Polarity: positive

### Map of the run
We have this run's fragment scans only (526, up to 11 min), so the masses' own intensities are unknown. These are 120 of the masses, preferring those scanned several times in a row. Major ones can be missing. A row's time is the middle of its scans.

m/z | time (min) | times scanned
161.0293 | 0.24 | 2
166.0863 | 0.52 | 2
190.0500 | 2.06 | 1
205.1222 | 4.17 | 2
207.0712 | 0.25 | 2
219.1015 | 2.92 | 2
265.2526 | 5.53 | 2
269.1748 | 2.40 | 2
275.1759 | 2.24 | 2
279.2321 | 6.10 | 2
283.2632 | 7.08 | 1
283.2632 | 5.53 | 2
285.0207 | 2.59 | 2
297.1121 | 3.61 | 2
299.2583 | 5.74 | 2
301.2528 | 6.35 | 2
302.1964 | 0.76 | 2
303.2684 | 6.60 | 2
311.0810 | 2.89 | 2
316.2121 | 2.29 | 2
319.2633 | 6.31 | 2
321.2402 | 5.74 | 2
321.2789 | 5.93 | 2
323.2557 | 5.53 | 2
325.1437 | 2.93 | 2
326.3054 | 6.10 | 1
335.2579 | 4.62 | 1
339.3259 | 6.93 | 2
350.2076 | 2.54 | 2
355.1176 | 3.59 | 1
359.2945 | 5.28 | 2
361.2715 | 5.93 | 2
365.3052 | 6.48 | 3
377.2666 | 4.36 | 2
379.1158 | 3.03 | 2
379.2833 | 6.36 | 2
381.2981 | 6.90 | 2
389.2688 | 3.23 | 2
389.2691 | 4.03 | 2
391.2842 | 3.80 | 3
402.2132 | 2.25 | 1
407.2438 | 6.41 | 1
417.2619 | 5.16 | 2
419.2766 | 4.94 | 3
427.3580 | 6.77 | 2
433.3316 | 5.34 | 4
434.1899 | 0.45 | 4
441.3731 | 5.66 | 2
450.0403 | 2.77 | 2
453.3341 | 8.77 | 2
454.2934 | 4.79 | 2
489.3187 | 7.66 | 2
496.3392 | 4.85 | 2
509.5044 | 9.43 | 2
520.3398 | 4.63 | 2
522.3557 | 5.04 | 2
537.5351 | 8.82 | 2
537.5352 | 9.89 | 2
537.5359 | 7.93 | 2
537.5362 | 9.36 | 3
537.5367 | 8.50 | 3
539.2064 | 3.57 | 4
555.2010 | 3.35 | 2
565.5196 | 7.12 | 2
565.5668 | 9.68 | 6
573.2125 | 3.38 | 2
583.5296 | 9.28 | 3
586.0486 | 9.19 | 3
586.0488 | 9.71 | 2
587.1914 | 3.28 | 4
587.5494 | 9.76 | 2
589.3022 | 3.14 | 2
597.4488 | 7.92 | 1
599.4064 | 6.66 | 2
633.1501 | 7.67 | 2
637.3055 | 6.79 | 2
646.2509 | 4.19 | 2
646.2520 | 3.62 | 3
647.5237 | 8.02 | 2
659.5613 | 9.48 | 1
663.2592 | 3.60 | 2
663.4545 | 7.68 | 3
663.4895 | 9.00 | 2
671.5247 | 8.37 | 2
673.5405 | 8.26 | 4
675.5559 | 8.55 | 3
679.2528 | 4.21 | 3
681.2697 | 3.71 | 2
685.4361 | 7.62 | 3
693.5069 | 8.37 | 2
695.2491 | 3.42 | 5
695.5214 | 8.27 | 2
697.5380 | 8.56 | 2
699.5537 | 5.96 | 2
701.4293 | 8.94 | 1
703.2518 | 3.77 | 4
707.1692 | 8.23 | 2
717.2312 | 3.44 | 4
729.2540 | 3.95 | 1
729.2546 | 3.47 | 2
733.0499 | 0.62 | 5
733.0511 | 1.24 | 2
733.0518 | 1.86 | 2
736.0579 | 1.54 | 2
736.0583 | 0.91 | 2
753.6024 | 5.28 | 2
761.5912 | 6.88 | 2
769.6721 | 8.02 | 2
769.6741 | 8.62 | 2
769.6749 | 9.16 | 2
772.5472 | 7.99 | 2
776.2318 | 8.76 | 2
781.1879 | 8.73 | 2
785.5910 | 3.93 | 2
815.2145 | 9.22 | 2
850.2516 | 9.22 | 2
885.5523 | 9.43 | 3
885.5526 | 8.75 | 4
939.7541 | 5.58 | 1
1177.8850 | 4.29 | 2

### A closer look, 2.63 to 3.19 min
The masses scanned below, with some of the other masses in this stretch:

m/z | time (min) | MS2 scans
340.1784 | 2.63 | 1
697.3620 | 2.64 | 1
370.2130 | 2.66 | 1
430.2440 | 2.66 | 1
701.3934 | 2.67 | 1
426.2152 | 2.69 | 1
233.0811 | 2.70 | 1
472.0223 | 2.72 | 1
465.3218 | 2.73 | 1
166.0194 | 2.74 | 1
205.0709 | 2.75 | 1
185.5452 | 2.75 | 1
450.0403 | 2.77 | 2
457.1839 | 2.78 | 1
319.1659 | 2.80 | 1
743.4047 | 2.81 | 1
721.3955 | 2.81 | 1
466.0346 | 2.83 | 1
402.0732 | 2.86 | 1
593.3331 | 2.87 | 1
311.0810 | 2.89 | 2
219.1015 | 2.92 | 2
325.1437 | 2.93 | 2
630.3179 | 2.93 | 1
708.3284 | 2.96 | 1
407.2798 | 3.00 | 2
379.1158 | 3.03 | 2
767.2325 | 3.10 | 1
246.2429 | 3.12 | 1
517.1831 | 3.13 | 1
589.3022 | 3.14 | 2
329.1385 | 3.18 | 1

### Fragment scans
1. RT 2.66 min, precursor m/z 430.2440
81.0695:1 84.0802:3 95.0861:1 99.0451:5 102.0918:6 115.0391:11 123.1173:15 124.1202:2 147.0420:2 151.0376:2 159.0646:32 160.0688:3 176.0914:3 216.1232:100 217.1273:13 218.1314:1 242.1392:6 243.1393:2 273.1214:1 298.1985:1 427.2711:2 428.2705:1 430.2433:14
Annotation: [M+H]+ of C21H35NO8, probably COC(=O)CCC(=O)OCCN1C(C)(C)CC(OC(=O)CCC(=O)OC)CC1(C)C. Estimated probability 0.78. Class: Carboxylic acids and derivatives.
Ranked candidates for C21H35NO8 [M+H]+: 78% COC(=O)CCC(=O)OCCN1C(C)(C)CC(OC(=O)CCC(=O)OC)CC1(C)C; 22% something else
Annotated peaks: 430.2433: C21H36NO8+ (precursor); 242.1392: C12H20NO4+; 216.1232: C10H18NO4+; 159.0646: C7H11O4+ (*CCOC(=O)CCC(=O)OC); 123.1173: C9H15+; 115.0391: C5H7O3+ (*C(=O)CCC(=O)OC); 102.0918: C5H12NO+

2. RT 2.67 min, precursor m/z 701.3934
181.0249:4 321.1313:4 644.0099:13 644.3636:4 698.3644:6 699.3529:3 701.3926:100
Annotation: Ion formula C30H62NaO16+; adduct and structure open. This ion alone may not settle the call.

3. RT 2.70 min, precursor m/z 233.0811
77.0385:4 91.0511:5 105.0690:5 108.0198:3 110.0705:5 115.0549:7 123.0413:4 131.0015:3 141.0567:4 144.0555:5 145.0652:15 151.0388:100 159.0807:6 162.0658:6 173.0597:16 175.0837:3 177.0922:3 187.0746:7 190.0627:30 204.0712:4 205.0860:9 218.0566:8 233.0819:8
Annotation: C13H13O4+; most likely C13H12O4 as [M+H]+. No structure assigned. Estimated probability 0.77.
Ranked candidates for C13H12O4 [M+H]+: 29% 6-hydroxy-7-methoxy-2,3-dimethylnaphthalene-1,4-dione, COc1cc2c(cc1O)C(=O)C(C)=C(C)C2=O; 9% 5-hydroxy-7-methoxy-2,3-dimethylnaphthalene-1,4-dione, COc1cc(O)c2c(c1)C(=O)C(C)=C(C)C2=O; 4% CCC1=CC(=O)c2cc(OC)c(O)cc2C1=O (in silico); 3% COc1ccc2c(c1O)C(=O)C(C)=C(C)C2=O (in silico); 55% something else
Annotated peaks: 233.0819: C13H13O4+ (precursor); 205.0860: C12H13O3+; 190.0627: C11H10O3+•; 187.0746: C12H11O2+; 173.0597: C11H9O2+; 159.0807: C11H11O+; 151.0388: C8H7O3+; 145.0652: C10H9O+; 115.0549: C9H7+; 105.0690: C8H9+

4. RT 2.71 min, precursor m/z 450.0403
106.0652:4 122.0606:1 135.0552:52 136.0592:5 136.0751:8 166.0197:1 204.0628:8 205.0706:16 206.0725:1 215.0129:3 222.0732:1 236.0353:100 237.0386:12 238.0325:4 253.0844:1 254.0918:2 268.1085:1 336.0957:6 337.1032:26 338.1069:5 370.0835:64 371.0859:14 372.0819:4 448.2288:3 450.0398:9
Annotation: Tentatively Cc1c(OCC(F)(F)F)ccnc1CSc1nc2ccc(OS(=O)(=O)O)cc2[nH]1 or a related isomer (C16H14F3N3O5S2, [M+H]+). Estimated probability 0.52. Class: Benzimidazoles.
Ranked candidates for C16H14F3N3O5S2 [M+H]+: 39% Cc1c(OCC(F)(F)F)ccnc1CSc1nc2ccc(OS(=O)(=O)O)cc2[nH]1; 29% Cc1c(OCC(F)(F)F)ccnc1CSc1nc2c(OS(=O)(=O)O)cccc2[nH]1; 32% something else
Annotated peaks: 450.0398: C16H15F3N3O5S2+ (precursor); 370.0835: C16H15F3N3O2S+; 337.1032: C16H14F3N3O2+•; 336.0957: C16H13F3N3O2+; 136.0751: C8H10NO+; 135.0552: C7H7N2O+

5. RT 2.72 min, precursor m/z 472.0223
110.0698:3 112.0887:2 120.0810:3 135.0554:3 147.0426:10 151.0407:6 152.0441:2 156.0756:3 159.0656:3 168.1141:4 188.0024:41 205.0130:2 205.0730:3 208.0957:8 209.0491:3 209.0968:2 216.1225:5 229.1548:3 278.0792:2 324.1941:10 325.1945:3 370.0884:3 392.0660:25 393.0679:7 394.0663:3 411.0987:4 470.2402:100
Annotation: Elutes with scan 4, and together they fit one molecule, C16H14F3N3O5S2, as [M+H]+ there and [M+Na]+ here. The ion is then C16H14F3N3NaO5S2+.

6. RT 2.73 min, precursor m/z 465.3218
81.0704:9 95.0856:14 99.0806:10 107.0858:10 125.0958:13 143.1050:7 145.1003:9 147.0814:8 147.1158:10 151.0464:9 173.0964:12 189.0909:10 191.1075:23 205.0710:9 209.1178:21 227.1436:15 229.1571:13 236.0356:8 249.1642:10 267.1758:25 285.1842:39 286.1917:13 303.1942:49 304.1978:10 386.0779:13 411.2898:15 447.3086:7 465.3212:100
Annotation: Ion formula C27H45O6+; adduct and structure open. Estimated probability 0.90. Class: Steroids and steroid derivatives. This scan alone may not settle the call.
Annotated peaks: 465.3212: C27H45O6+ (precursor); 411.2898: C27H39O3+; 286.1917: C19H26O2+•; 249.1642: C19H21+; 227.1436: C16H19O+; 209.1178: C12H17O3+; 205.0710: C8H13O6+; 191.1075: C12H15O2+; 189.0909: C12H13O2+; 173.0964: C12H13O+; 147.1158: C11H15+; 145.1003: C11H13+; 125.0958: C8H13O+; 107.0858: C8H11+; 99.0806: C6H11O+; 95.0856: C7H11+; 81.0704: C6H9+

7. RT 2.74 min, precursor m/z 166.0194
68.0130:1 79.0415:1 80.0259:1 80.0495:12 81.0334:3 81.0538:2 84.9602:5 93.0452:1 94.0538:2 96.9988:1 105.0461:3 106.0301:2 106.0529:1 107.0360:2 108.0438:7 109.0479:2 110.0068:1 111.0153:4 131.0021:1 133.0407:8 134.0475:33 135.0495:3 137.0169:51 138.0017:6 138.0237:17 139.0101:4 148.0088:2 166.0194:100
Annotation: Losses from the precursor: CO to 138.0237.

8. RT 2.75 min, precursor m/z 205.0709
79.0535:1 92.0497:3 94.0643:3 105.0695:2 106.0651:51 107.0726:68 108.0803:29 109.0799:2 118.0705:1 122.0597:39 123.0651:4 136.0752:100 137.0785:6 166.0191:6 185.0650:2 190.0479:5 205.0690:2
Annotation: By mass alone: 136.0752 C8H10NO+, 122.0597 C7H8NO+, 106.0651 C7H8N+.

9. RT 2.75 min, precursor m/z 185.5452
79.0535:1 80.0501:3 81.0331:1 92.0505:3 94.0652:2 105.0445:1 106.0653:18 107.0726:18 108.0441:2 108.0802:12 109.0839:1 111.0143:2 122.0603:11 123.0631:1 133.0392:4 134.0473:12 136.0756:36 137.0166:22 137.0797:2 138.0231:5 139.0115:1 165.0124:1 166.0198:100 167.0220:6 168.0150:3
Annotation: No annotation.

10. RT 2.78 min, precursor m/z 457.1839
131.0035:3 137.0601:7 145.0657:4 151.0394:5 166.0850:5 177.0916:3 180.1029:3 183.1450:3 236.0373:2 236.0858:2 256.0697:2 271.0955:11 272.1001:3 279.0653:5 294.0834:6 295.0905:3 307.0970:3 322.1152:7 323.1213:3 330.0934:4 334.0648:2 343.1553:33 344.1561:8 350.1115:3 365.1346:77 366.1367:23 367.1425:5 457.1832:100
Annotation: Best ion formula, uncertain: C23H30NaO8+. This scan alone may not settle the call.

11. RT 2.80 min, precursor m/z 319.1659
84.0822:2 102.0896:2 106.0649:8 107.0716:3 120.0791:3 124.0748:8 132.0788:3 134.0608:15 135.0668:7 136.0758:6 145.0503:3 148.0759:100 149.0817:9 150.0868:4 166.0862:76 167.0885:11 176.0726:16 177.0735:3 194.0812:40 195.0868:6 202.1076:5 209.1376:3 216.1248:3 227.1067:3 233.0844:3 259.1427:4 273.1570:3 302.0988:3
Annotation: C17H23N2O4+; most likely C17H22N2O4 as [M+H]+. No structure assigned. Estimated probability 0.87.
Annotated peaks: 202.1076: C9H16NO4+; 194.0812: C10H12NO3+; 166.0862: C9H12NO2+; 148.0759: C9H10NO+; 136.0758: C8H10NO+; 134.0608: C8H8NO+; 124.0748: C7H10NO+; 106.0649: C7H8N+

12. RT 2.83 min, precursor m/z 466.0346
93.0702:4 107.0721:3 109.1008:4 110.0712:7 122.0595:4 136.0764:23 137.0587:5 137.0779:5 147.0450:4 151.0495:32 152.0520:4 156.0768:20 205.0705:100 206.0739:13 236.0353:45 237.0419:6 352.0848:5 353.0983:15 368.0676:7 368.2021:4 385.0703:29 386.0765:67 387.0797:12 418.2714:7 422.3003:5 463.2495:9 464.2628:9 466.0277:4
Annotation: C16H15F3N3O6S2+; most likely C16H14F3N3O6S2 as [M+H]+. No structure assigned. Estimated probability 0.72.
Annotated peaks: 385.0703: C16H14F3N3O3S+•; 353.0983: C16H14F3N3O3+•; 205.0705: C8H13O6+; 156.0768: C6H10N3O2+; 151.0495: C7H7N2O2+; 122.0595: C7H8NO+; 110.0712: C5H8N3+; 109.1008: C8H13+

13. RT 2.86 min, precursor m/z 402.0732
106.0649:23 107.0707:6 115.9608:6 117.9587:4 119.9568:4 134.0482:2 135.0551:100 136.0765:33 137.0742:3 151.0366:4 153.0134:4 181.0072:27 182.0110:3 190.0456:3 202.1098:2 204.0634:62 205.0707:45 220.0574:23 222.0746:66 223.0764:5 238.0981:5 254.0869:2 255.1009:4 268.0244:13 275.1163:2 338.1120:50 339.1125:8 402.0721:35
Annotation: [M+H]+ of C16H14F3N3O4S, probably Cc1c(OCC(F)(F)F)ccnc1CS(=O)(=O)c1nc2ccc(O)cc2[nH]1. Estimated probability 0.71. Class: Benzimidazoles.
Ranked candidates for C16H14F3N3O4S [M+H]+: 71% Cc1c(OCC(F)(F)F)ccnc1CS(=O)(=O)c1nc2ccc(O)cc2[nH]1; 4% Cc1c(OCC(F)(F)F)cc[n+]([O-])c1CS(=O)(=O)c1nc2ccccc2[nH]1; 25% something else
Annotated peaks: 402.0721: C16H15F3N3O4S+ (precursor); 338.1120: C16H15F3N3O2+; 222.0746: C12H13FNS+; 205.0707: C9H10F3NO+•; 204.0634: C9H9F3NO+ (*Cc1nccc(OCC(F)(F)F)c1C); 151.0366: C6H6F3O+; 135.0551: C7H7N2O+ (*c1nc2ccc(O)cc2[nH]1); 117.9587: C2NO3S+; 106.0649: C7H8N+

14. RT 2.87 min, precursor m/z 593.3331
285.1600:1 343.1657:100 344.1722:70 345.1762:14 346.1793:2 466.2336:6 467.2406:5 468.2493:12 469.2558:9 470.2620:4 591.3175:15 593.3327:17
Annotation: C33H45N4O6+; most likely C33H44N4O6 as [M+H]+. No structure assigned. Estimated probability 0.88. Class: Tetrapyrroles and derivatives.
Ranked candidates for C33H44N4O6 [M+H]+: 12% CCC1=C(C)C(=O)NC1CC1=NC(=Cc2[nH]c(CC3NC(=O)C(CC)C3C)c(C)c2CCC(=O)O)C(CCC(=O)O)=C1C (in silico); 4% CCC=C(C)C(Cc1[nH]c(C=C2N=C(CC3NC(=O)C(C)=C3CC)C(C)=C2CCC(=O)O)c(CCC(=O)O)c1C)NC=O; 84% something else
Annotated peaks: 593.3327: C33H45N4O6+ (precursor); 468.2493: C26H34N3O5+; 466.2336: C26H32N3O5+; 344.1722: C19H24N2O4+•; 343.1657: C19H23N2O4+

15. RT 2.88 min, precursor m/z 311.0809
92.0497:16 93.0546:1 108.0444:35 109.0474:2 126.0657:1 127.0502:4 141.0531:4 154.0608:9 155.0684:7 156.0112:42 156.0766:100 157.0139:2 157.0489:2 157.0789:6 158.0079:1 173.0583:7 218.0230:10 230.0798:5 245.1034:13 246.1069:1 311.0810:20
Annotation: [M+H]+ of C12H14N4O4S, probably Sulfadimethoxine, COc1cc(NS(=O)(=O)c2ccc(N)cc2)nc(OC)n1. Estimated probability 0.79. Class: Benzene and substituted derivatives.
Ranked candidates for C12H14N4O4S [M+H]+: 79% Sulfadimethoxine, COc1cc(NS(=O)(=O)c2ccc(N)cc2)nc(OC)n1; 9% sulphamoprine, COc1cc(OC)nc(NS(=O)(=O)c2ccc(N)cc2)n1; 5% Sulfadoxine, COc1ncnc(NS(=O)(=O)c2ccc(N)cc2)c1OC; 7% something else
Annotated peaks: 311.0810: C12H15N4O4S+ (precursor); 245.1034: C12H13N4O2+; 218.0230: C6H8N3O4S+ (*S(=O)(=O)Nc1cc(OC)nc(OC)n1); 156.0766: C6H10N3O2+ (*Nc1cc(OC)nc(OC)n1); 156.0112: C6H6NO2S+ (*S(=O)(=O)c1ccc(N)cc1); 154.0608: C6H8N3O2+ (*Nc1cc(OC)nc(OC)n1); 108.0444: C6H6NO+; 92.0497: C6H6N+ (*c1ccc(N)cc1)

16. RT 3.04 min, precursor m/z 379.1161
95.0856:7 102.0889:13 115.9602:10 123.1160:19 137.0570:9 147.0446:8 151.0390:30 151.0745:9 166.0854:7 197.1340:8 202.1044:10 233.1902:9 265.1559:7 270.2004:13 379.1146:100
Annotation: C20H20NaO6+; most likely C20H20O6 as [M+Na]+. No structure assigned. This scan alone may not settle the call. Estimated probability 0.76.
Ranked candidates for C20H20O6 [M+Na]+: 26% Conidendrin, COc1cc(C2c3cc(O)c(OC)cc3CC3C(=O)OCC32)ccc1O; 74% something else
Annotated peaks: 379.1146: C20H20NaO6+ (precursor); 151.0745: C9H11O2+; 151.0390: C8H7O3+; 147.0446: C9H7O2+; 137.0570: C6H10NaO2+; 123.1160: C9H15+; 95.0856: C7H11+

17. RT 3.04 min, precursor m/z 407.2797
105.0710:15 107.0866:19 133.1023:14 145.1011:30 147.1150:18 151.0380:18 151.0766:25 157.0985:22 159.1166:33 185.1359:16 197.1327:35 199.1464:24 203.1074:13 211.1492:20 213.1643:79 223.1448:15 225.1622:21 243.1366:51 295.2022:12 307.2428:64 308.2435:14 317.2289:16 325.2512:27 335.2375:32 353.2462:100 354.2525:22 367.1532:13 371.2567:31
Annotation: [M+H]+ of C24H38O5, probably 3-alpha-7-beta-12-keto, CC(CCC(=O)O)C1CCC2C3C(O)CC4CC(O)CCC4(C)C3CC(=O)C12C.

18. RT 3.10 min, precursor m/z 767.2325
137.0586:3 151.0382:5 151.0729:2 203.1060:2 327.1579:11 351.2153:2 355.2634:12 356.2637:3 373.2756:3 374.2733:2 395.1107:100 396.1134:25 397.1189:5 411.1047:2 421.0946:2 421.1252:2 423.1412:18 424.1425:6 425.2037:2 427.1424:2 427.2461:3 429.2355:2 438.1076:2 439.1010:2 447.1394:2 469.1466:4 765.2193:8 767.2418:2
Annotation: Best ion formula, uncertain: C40H40NaO14+. Estimated probability 0.76.
Annotated peaks: 423.1412: C22H24NaO7+; 395.1107: C20H20NaO7+; 327.1579: C20H23O4+; 151.0382: C8H7O3+

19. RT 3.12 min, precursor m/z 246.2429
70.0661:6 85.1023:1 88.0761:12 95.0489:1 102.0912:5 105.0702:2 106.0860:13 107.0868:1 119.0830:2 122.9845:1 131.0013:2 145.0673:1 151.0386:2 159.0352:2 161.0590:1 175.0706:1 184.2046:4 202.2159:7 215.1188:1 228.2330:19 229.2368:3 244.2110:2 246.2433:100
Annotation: Ion formula C14H32NO2+; adduct and structure open. Estimated probability 0.97. Class: Fatty Acyls. This scan alone may not settle the call.
Annotated peaks: 246.2433: C14H32NO2+ (precursor); 228.2330: C14H30NO+; 202.2159: C12H28NO+

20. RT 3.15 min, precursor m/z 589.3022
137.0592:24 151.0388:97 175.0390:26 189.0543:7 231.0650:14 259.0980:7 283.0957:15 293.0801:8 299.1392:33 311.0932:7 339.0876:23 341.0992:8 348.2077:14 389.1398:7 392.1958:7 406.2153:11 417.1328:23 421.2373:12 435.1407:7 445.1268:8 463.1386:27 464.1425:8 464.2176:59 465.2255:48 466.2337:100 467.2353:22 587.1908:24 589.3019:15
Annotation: C33H41N4O6+; most likely C33H40N4O6 as [M+H]+. No structure assigned. Estimated probability 0.80. Class: Tetrapyrroles and derivatives.
Ranked candidates for C33H40N4O6 [M+H]+: 40% C=CC1=C(C)C(CC2=NC(=Cc3[nH]c(CC4NC(=O)C(C)=C4CC)c(C)c3CCC(=O)O)C(CCC(=O)O)=C2C)NC1=O; 4% CCC1=C(C)C(C=c2[nH]c(=Cc3[nH]c(CC4NC(=O)C(C)=C4CC)c(C)c3CCC(=O)O)c(CCC(=O)O)c2C)=NC1=O; 56% something else
Annotated peaks: 589.3019: C33H41N4O6+ (precursor); 466.2337: C26H32N3O5+; 464.2176: C26H30N3O5+; 417.1328: C25H21O6+; 392.1958: C23H26N3O3+; 348.2077: C22H26N3O+; 311.0932: C19H11N4O+; 299.1392: C17H19N2O3+; 293.0801: C18H13O4+; 283.0957: C17H15O4+; 259.0980: C16H11N4+; 231.0650: C13H11O4+; 189.0543: C11H9O3+; 175.0390: C10H7O3+; 151.0388: C8H7O3+; 137.0592: C8H9O2+

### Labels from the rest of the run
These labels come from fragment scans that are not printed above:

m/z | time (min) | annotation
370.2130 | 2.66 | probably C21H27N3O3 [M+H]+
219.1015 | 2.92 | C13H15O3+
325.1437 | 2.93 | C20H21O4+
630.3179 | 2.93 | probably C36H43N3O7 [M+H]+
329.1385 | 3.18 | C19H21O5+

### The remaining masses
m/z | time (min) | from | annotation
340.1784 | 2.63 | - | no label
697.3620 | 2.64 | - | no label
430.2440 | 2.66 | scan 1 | likely COC(=O)CCC(=O)OCCN1C(C)(C)CC(OC(=O)CCC(=O)OC)CC1(C)C, C21H35NO8 [M+H]+, usually a lab contaminant
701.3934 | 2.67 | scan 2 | probably C30H62NaO16+
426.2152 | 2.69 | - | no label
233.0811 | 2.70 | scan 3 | probably C13H12O4 [M+H]+
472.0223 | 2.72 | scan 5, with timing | probably [M+Na]+ of the molecule that gives 450.0403 (C16H14F3N3O5S2)
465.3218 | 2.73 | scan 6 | probably C27H45O6+
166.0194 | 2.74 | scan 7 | no label
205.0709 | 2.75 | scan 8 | no label
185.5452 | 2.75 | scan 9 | no label
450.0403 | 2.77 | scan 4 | tentatively Cc1c(OCC(F)(F)F)ccnc1CSc1nc2ccc(OS(=O)(=O)O)cc2[nH]1 or an isomer, C16H14F3N3O5S2 [M+H]+
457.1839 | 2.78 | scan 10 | tentatively C23H30NaO8+
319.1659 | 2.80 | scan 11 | probably C17H22N2O4 [M+H]+
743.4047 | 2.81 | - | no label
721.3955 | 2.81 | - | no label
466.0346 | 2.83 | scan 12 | probably C16H14F3N3O6S2 [M+H]+
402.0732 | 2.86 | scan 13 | likely Cc1c(OCC(F)(F)F)ccnc1CS(=O)(=O)c1nc2ccc(O)cc2[nH]1, C16H14F3N3O4S [M+H]+
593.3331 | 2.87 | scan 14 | probably C33H44N4O6 [M+H]+
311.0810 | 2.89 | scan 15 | likely Sulfadimethoxine, C12H14N4O4S [M+H]+, often an added standard
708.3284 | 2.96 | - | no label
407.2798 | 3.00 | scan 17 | likely 3-alpha-7-beta-12-keto, C24H38O5 [M+H]+
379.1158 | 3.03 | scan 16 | probably C20H20O6 [M+Na]+
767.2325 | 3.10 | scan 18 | tentatively C40H40NaO14+
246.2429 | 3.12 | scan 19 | probably C14H32NO2+
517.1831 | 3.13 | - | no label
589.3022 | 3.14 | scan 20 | probably C33H40N4O6 [M+H]+

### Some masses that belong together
- At 2.77 min, 2 masses probably come from one molecule, tentatively Cc1c(OCC(F)(F)F)ccnc1CSc1nc2ccc(OS(=O)(=O)O)cc2[nH]1 or an isomer (C16H14F3N3O5S2): 450.0403 [M+H]+ and 472.0223 [M+Na]+.